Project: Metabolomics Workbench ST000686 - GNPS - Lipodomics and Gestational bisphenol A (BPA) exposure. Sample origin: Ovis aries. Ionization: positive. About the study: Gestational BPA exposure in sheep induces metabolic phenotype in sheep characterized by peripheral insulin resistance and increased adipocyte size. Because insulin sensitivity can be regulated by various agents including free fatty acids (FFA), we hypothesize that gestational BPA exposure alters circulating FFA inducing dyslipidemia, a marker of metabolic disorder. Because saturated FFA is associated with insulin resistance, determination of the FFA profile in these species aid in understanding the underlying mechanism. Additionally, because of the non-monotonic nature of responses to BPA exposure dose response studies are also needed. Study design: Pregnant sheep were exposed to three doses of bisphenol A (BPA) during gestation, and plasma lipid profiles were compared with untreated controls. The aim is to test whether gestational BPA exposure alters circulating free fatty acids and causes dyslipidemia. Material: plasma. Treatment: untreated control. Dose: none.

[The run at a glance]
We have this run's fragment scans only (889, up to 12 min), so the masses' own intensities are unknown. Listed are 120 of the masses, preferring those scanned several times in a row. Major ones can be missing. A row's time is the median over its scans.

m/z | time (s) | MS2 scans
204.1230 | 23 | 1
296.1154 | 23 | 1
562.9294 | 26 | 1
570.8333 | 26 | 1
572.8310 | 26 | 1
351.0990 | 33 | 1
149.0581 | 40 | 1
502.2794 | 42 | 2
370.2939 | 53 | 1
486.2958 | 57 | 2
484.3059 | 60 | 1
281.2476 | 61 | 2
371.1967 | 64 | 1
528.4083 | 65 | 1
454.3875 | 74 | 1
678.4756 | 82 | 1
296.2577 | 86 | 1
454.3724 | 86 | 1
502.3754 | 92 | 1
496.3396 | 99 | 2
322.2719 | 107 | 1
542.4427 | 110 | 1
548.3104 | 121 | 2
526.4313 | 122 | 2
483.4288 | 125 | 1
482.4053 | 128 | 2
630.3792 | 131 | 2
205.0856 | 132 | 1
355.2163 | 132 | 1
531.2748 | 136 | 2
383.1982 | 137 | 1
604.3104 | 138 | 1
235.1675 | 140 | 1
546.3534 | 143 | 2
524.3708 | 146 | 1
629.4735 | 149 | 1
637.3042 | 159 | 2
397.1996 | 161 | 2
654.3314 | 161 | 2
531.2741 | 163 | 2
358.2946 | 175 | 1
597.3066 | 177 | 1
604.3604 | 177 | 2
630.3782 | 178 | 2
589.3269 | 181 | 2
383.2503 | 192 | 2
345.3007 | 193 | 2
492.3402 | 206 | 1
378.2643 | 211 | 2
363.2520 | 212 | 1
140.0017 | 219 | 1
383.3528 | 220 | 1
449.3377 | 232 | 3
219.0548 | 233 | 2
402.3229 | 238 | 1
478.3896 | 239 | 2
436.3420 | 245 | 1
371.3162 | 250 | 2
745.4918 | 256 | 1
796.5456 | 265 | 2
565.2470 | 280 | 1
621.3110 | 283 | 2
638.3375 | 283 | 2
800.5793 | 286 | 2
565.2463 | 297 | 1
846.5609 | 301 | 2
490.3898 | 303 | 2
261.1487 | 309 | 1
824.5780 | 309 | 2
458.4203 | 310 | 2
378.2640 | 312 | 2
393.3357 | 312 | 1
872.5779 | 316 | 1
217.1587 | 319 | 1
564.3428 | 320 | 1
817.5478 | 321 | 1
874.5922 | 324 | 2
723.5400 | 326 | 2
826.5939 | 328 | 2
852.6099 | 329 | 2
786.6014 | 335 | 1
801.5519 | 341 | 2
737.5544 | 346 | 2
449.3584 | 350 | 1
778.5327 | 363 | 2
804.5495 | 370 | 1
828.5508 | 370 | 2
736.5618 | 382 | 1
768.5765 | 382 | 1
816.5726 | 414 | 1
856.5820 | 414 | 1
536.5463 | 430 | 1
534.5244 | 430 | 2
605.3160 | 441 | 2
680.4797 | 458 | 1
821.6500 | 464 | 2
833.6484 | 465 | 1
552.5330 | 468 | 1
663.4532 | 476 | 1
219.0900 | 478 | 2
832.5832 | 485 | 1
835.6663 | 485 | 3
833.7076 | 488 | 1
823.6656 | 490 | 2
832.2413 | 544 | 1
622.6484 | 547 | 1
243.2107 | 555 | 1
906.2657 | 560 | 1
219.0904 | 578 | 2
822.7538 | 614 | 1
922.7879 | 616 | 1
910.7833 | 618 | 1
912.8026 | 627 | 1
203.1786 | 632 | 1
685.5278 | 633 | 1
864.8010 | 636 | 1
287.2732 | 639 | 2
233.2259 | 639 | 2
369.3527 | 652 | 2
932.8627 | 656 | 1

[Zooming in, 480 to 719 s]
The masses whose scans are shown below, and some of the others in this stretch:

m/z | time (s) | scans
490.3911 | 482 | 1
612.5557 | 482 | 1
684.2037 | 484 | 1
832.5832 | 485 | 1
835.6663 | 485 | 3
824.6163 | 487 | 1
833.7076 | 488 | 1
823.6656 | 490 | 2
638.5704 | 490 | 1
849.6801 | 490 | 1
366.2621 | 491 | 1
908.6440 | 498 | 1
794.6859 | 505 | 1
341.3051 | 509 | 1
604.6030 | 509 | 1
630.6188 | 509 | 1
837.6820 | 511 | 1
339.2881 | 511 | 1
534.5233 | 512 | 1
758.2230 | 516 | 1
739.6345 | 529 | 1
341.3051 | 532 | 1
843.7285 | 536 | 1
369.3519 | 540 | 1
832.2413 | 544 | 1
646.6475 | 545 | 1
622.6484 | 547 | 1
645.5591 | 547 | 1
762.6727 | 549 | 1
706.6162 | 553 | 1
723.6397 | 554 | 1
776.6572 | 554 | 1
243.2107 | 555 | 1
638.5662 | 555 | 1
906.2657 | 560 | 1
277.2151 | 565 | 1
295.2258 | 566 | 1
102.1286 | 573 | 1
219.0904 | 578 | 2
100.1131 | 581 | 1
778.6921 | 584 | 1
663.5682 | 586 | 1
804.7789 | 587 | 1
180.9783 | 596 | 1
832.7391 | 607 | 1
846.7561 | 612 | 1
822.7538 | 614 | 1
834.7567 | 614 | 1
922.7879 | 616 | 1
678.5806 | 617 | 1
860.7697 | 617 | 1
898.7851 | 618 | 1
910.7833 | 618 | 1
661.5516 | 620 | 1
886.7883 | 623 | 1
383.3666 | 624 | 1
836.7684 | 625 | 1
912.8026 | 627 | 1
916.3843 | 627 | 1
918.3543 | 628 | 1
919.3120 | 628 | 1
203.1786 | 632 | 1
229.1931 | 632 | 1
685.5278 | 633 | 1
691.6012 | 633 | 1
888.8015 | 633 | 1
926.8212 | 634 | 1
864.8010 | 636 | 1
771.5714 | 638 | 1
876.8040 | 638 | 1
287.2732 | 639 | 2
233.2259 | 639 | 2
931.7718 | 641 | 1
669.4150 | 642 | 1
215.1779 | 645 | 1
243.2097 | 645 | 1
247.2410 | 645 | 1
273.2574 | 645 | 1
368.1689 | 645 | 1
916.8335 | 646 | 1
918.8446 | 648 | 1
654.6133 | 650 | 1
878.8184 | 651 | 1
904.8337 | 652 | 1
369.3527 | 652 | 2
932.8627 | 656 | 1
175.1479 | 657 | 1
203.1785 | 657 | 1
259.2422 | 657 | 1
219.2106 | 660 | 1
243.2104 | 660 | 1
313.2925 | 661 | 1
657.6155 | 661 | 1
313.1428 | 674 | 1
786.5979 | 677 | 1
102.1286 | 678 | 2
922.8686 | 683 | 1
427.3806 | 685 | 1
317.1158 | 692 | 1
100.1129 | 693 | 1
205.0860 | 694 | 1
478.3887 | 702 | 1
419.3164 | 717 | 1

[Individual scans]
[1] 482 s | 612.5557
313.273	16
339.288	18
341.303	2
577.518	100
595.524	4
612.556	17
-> Ion C37H74NO5+, likely [M+NH4]+ of C37H70O5; structure open. Likely class: Glycerolipids.
Peaks: 313.273: C19H37O3+; 339.288: C21H39O3+; 577.518: C37H69O4+ (loss of H2O + NH3); 612.556: C37H74NO5+ precursor

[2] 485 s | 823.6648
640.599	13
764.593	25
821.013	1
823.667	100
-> [M+Na]+ of SM 41:1;O2, C46H93N2O6P.
Peaks: 764.593: C43H84NNaO6P+ (loss of C3H9N); 823.667: C46H93N2NaO6P+ precursor

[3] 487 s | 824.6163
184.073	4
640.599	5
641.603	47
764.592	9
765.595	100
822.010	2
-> Best ion formula, uncertain: C47H87NO8P+. This spectrum alone may not be enough to confirm it.

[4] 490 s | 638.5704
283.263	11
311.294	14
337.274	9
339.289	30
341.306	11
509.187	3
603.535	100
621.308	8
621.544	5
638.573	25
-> [M+NH4]+ of DG 36:2, C39H72O5 (rule-based lipid annotation). Sum composition; the individual chains are not resolved.
Peaks: 283.263: C18H35O2+; 311.294: C20H39O2+; 337.274: C21H37O3+; 339.289: C21H39O3+; 341.306: C21H41O3+; 603.535: C39H71O4+ (loss of H2O + NH3); 621.544: C39H73O5+ (loss of NH3); 638.573: C39H76NO5+ precursor

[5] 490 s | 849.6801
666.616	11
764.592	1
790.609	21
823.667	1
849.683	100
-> [M+Na]+ of SM 43:2;O2, C48H95N2O6P.
Peaks: 790.609: C45H86NNaO6P+ (loss of C3H9N); 849.683: C48H95N2NaO6P+ precursor

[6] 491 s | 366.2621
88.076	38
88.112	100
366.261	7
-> Best ion formula, uncertain: C21H36NO4+.
Peaks: 88.076: C4H10NO+; 88.112: C5H14N+; 366.261: C21H36NO4+ precursor

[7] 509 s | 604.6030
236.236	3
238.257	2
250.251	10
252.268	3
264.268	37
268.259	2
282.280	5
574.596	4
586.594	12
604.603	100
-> The fragments point to ceramide: Cer 18:1;O2/22:0, C40H79NO3, [M+H-H2O]+. Double-bond positions are not determined.
Peaks: 252.268: C17H34N+; 264.268: C18H34N+; 282.280: C18H36NO+; 574.596: C39H76NO+ (loss of CH2O); 586.594: C40H76NO+ (loss of H2O); 604.603: C40H78NO2+ precursor

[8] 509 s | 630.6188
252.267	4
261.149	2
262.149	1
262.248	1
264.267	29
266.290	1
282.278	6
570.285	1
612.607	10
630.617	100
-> [M+H-H2O]+ of Cer 18:1;O2/24:1, C42H81NO3 (rule-based lipid annotation).
Peaks: 252.267: C17H34N+; 264.267: C18H34N+; 282.278: C18H36NO+; 612.607: C42H78NO+ (loss of H2O); 630.617: C42H80NO2+ precursor

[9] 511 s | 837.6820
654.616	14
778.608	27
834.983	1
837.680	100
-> [M+Na]+ of SM 42:1;O2, C47H95N2O6P.
Peaks: 778.608: C44H86NNaO6P+ (loss of C3H9N); 837.680: C47H95N2NaO6P+ precursor

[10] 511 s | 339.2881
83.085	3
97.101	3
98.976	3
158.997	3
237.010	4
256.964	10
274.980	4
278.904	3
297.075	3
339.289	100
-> Fragments with one fitting formula: 97.101 C7H13+, 83.085 C6H11+.

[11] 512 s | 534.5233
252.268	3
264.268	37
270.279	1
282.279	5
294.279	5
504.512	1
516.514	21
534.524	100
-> Lipid: Cer 18:1;O2/17:0 (C35H69NO3, [M+H-H2O]+).
Peaks: 252.268: C17H34N+; 264.268: C18H34N+; 282.279: C18H36NO+; 294.279: C19H36NO+; 516.514: C35H66NO+ (loss of H2O); 534.524: C35H68NO2+ precursor

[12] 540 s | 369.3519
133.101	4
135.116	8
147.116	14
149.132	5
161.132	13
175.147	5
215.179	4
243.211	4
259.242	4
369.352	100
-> Ion formula C27H45+; adduct and structure open.
Peaks: 133.101: C10H13+; 135.116: C10H15+; 147.116: C11H15+; 149.132: C11H17+; 161.132: C12H17+; 175.147: C13H19+; 215.179: C16H23+; 243.211: C18H27+; 259.242: C19H31+; 369.352: C27H45+ precursor

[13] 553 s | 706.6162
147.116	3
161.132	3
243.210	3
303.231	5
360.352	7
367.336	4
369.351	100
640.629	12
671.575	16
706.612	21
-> [M+NH4]+ of CE 20:4;O, C47H76O3.
Peaks: 303.231: C20H31O2+; 369.351: C27H45+; 671.575: C47H75O2+ (loss of H2O + NH3); 706.612: C47H80NO3+ precursor

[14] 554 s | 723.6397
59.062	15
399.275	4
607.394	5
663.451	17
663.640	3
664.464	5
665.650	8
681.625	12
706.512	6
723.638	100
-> Best ion formula, uncertain: C47H83N2O3+. This ion alone may not settle the call.

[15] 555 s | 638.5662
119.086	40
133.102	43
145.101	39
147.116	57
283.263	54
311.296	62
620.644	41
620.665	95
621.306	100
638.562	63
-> Fragments with one fitting formula: 145.101 C11H13+, 133.102 C10H13+, 119.086 C9H11+.

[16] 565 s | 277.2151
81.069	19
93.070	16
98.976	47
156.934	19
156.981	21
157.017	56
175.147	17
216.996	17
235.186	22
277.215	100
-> Ion formula C18H29O2+; adduct and structure open. A better scan would help confirm this. Some main peaks are unassigned, so the spectrum may be mixed.

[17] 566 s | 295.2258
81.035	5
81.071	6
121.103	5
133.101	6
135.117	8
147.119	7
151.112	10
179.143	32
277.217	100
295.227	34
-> Ion C18H31O3+, likely [M+H]+ of C18H30O3; structure open.
Peaks: 133.101: C10H13+; 135.117: C10H15+; 151.112: C10H15O+; 179.143: C12H19O+; 277.217: C18H29O2+ (loss of H2O); 295.227: C18H31O3+ precursor

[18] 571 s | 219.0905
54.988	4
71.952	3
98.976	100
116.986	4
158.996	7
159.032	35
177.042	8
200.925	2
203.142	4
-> Likely metal adduct ion.

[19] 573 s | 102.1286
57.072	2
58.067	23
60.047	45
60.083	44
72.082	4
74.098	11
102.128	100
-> Best ion formula, uncertain: C6H16N+. Some main peaks are unassigned, so the spectrum may be mixed.

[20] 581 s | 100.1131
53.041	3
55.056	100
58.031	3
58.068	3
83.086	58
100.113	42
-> Precursor loses NH3 to 83.086, C2H7N to 55.056. Fragments with one fitting formula: 83.086 C6H11+.

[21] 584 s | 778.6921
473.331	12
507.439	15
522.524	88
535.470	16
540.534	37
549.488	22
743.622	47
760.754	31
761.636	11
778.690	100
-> Ion formula C48H92NO6+; adduct and structure open. Likely class: Glycerolipids. A better scan would help confirm this.
Peaks: 507.439: C32H59O4+; 522.524: C34H68NO2+; 535.470: C34H63O4+; 540.534: C34H70NO3+; 549.488: C35H65O4+; 778.690: C48H92NO6+ precursor

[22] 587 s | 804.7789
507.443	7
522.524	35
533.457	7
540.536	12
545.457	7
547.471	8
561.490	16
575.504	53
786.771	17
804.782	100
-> Best ion formula, uncertain: C52H102NO4+.

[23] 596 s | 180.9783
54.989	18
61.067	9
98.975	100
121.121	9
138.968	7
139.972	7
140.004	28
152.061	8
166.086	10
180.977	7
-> Likely inorganic or metal-containing ion.

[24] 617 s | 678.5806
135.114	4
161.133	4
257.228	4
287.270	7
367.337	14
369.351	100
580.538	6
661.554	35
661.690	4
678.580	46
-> Tentatively the lipid CE 18:4;O (C45H72O3, [M+NH4]+).
Peaks: 367.337: C27H43+; 369.351: C27H45+; 661.554: C45H73O3+ (loss of NH3); 678.580: C45H76NO3+ precursor

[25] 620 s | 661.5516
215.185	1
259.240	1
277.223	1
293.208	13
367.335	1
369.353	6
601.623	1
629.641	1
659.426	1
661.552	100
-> Comes out with scan 24, and the two masses fit one molecule, C45H72O3, as [M+NH4]+ there and [M+H]+ here. Going by this scan only: Tentative formulas, best first: C40H73N2O5+ 0.19.

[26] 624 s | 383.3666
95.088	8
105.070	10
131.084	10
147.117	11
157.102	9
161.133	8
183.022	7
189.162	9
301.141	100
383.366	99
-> Best ion formula, uncertain: C28H47+. A better scan would help confirm this.

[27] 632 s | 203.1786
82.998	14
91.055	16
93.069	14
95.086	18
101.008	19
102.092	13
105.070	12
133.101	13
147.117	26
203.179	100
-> Ion formula C15H23+; adduct and structure open.

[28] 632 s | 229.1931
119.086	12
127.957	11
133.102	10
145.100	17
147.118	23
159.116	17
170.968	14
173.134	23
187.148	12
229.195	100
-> Fragments with one fitting formula: 159.116 C12H15+.

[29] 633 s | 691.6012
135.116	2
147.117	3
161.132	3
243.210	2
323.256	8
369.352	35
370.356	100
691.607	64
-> Ion formula C47H79O3+; adduct and structure open. Some main peaks are unassigned, so the spectrum may be mixed.

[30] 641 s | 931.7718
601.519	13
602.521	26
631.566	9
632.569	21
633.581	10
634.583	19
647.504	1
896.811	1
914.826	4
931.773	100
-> Best ion formula, uncertain: C59H104NaO6+.
Peaks: 647.504: C41H68NaO4+; 931.773: C59H104NaO6+ precursor

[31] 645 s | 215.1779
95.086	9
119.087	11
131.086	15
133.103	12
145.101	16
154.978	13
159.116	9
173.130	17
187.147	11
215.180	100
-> Best ion formula, uncertain: C16H23+. This spectrum alone may not be enough to confirm it.

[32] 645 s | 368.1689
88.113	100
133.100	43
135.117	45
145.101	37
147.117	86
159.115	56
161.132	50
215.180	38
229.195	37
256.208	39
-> Fragments with one fitting formula: 161.132 C12H17+, 147.117 C11H15+, 145.101 C11H13+, 135.117 C10H15+, 88.113 C5H14N+.

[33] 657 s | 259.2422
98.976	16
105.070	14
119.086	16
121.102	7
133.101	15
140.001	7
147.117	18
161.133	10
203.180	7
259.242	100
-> Best ion formula, uncertain: C19H31+.
Structure candidates for C19H32O [M+H-H2O]+, most likely first: CCCC=CCC=CCC=CC=CC(O)CCCCC (in silico), p=0.07; CCC=CCC=CC=CC(O)CC=CCCCCCC (in silico), p=0.04; CCCC=CCC=CC=CC(O)CC=CCCCCC (in silico), p=0.03; none of these, p=0.86
Peaks: 105.070: C8H9+; 119.086: C9H11+; 121.102: C9H13+; 133.101: C10H13+; 147.117: C11H15+; 161.133: C12H17+ (loss of C7H14); 203.180: C15H23+ (loss of C4H8); 259.242: C19H31+ precursor

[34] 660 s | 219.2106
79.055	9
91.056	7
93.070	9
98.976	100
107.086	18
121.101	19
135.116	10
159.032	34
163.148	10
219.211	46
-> Best ion formula, uncertain: C16H27+. Some main peaks are unassigned, so the spectrum may be mixed.

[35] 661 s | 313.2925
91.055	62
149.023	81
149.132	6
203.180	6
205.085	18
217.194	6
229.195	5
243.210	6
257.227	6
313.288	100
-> Fragments with one fitting formula: 91.055 C7H7+. Possible markers: 91.055 (benzyl or tropylium).

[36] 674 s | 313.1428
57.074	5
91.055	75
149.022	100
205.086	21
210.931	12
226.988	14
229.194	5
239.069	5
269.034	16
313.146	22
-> Tentative formulas, best first: C19H21O4+ 0.81. If right, neutral C19H20O4, [M+H]+. Assuming C19H21O4+: assigned ions: 239.069 C15H11O3+, 205.086 C12H13O3+, 149.022 C8H5O3+, 91.055 C7H7+.

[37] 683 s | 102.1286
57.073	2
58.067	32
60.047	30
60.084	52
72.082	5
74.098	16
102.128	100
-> Best ion formula, uncertain: C6H16N+.

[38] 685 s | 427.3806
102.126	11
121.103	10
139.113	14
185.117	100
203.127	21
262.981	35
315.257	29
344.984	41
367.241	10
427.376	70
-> Ion C26H51O4+, likely [M+H]+ of C26H50O4; structure open.

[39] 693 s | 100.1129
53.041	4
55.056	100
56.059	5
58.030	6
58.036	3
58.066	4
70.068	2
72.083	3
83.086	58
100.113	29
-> Ion formula C6H14N+; adduct and structure open.

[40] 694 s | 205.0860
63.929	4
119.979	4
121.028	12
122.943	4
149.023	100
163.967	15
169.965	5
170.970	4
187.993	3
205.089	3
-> Likely Monobutyl phthalate, CCCCOC(=O)c1ccccc1C(=O)O or a close isomer (C12H14O4, [M+H-H2O]+). Likely class: Benzene and substituted derivatives.
Structure candidates for C12H14O4 [M+H-H2O]+, most likely first: Monobutyl phthalate, CCCCOC(=O)c1ccccc1C(=O)O, p=0.40; none of these, p=0.60
Peaks: 121.028: C7H5O2+ (loss of C5H8O); 149.023: C8H5O3+ (loss of C4H8)

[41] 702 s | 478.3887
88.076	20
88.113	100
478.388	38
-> Best ion formula, uncertain: C29H52NO4+.
Peaks: 88.076: C4H10NO+; 88.113: C5H14N+; 478.388: C29H52NO4+ precursor

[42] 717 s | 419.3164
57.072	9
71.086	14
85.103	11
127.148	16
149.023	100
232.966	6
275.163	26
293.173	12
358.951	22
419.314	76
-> Best ion formula, uncertain: C26H43O4+. This spectrum alone may not be enough to confirm it.
Peaks: 71.086: C5H11+; 127.148: C9H19+; 149.023: C8H5O3+; 275.163: C17H23O3+; 419.314: C26H43O4+ precursor

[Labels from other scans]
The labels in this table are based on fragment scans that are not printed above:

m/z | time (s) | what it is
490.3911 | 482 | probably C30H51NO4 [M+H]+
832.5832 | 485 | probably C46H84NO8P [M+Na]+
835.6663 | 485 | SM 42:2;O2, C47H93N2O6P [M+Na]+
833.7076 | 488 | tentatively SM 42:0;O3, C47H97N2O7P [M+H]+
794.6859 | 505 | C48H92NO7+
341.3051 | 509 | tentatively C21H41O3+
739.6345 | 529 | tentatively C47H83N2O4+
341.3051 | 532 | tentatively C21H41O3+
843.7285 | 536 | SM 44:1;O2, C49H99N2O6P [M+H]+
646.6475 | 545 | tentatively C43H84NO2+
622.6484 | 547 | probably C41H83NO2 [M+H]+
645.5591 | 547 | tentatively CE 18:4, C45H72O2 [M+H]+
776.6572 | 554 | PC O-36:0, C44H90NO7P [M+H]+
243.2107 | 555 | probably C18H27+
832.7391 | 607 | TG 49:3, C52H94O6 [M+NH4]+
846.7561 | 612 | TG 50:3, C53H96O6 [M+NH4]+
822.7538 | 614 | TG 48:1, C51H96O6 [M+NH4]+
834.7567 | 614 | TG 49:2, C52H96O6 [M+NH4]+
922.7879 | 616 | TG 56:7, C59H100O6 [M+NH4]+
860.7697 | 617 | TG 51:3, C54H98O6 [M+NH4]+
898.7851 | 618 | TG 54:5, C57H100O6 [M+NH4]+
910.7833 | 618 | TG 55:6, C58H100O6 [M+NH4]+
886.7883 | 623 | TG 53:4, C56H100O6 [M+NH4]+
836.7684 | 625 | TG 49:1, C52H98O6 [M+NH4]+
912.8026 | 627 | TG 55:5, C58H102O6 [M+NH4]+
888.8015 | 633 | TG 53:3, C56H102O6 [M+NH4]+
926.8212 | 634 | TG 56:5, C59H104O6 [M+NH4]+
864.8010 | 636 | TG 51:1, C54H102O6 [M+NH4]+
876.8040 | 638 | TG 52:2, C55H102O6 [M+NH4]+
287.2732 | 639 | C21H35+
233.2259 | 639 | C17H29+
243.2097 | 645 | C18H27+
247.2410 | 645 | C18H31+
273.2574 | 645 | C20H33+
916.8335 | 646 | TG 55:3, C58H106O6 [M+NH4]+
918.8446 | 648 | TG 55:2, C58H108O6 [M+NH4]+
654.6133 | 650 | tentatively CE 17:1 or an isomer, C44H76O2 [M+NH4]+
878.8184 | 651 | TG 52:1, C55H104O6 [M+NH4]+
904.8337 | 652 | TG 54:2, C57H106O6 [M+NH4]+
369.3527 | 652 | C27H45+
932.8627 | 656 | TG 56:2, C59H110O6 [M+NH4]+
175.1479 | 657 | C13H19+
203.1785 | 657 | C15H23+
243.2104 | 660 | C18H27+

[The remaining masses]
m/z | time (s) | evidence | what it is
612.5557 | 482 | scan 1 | probably C37H70O5 [M+NH4]+
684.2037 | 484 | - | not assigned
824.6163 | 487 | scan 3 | tentatively C47H87NO8P+
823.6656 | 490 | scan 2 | SM 41:1;O2, C46H93N2O6P [M+Na]+
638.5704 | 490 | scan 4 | DG 36:2, C39H72O5 [M+NH4]+
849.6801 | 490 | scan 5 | SM 43:2;O2, C48H95N2O6P [M+Na]+
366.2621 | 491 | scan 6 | tentatively C21H36NO4+
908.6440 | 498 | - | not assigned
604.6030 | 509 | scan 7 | Cer 18:1;O2/22:0, C40H79NO3 [M+H-H2O]+
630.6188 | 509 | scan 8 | Cer 18:1;O2/24:1, C42H81NO3 [M+H-H2O]+
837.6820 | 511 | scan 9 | SM 42:1;O2, C47H95N2O6P [M+Na]+
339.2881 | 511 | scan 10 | not assigned
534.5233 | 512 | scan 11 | Cer 18:1;O2/17:0, C35H69NO3 [M+H-H2O]+
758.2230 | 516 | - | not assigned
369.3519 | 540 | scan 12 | C27H45+
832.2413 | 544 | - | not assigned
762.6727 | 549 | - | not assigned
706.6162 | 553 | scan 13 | CE 20:4;O, C47H76O3 [M+NH4]+
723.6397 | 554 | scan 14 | tentatively C47H83N2O3+
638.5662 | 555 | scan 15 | not assigned
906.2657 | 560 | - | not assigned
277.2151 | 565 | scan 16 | probably C18H29O2+ (the spectrum may be mixed)
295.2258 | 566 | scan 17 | probably C18H30O3 [M+H]+
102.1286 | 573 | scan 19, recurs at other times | tentatively C6H16N+ (the spectrum may be mixed) (perhaps background, or a peak's tail)
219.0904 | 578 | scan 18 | probably a metal adduct ion
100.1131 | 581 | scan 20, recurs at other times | not assigned (perhaps background, or a peak's tail)
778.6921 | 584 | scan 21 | probably C48H92NO6+
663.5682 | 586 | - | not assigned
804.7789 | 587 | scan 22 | tentatively C52H102NO4+
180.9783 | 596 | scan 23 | probably an inorganic or metal-containing ion
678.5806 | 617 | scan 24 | tentatively CE 18:4;O, C45H72O3 [M+NH4]+
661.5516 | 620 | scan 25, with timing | probably [M+H]+ of the molecule that gives 678.5806 (tentatively CE 18:4;O)
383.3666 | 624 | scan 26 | tentatively C28H47+
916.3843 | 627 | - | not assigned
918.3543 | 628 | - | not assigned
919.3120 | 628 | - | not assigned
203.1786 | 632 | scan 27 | probably C15H23+
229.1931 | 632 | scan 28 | not assigned
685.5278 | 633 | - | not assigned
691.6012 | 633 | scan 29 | probably C47H79O3+ (the spectrum may be mixed)
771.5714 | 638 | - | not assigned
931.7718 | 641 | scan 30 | tentatively C59H104NaO6+
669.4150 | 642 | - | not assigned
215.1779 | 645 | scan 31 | tentatively C16H23+
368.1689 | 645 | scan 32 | not assigned
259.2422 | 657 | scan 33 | tentatively C19H31+
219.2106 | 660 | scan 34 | tentatively C16H27+ (the spectrum may be mixed)
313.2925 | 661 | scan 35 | not assigned
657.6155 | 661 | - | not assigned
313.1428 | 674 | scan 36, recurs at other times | not assigned (perhaps background, or a peak's tail)
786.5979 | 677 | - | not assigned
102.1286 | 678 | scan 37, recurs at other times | tentatively C6H16N+ (perhaps background, or a peak's tail)
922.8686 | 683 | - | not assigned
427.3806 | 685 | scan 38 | probably C26H50O4 [M+H]+
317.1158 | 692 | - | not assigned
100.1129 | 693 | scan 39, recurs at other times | probably C6H14N+ (perhaps background, or a peak's tail)
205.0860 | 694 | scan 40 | likely Monobutyl phthalate or an isomer, C12H14O4 [M+H-H2O]+, usually a lab contaminant
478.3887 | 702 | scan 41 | tentatively C29H52NO4+
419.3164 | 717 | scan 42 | tentatively C26H43O4+

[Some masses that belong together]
- At 617 s, 2 masses probably come from one molecule, tentatively CE 18:4;O (C45H72O3): 678.5806 [M+NH4]+ and 661.5516 [M+H]+.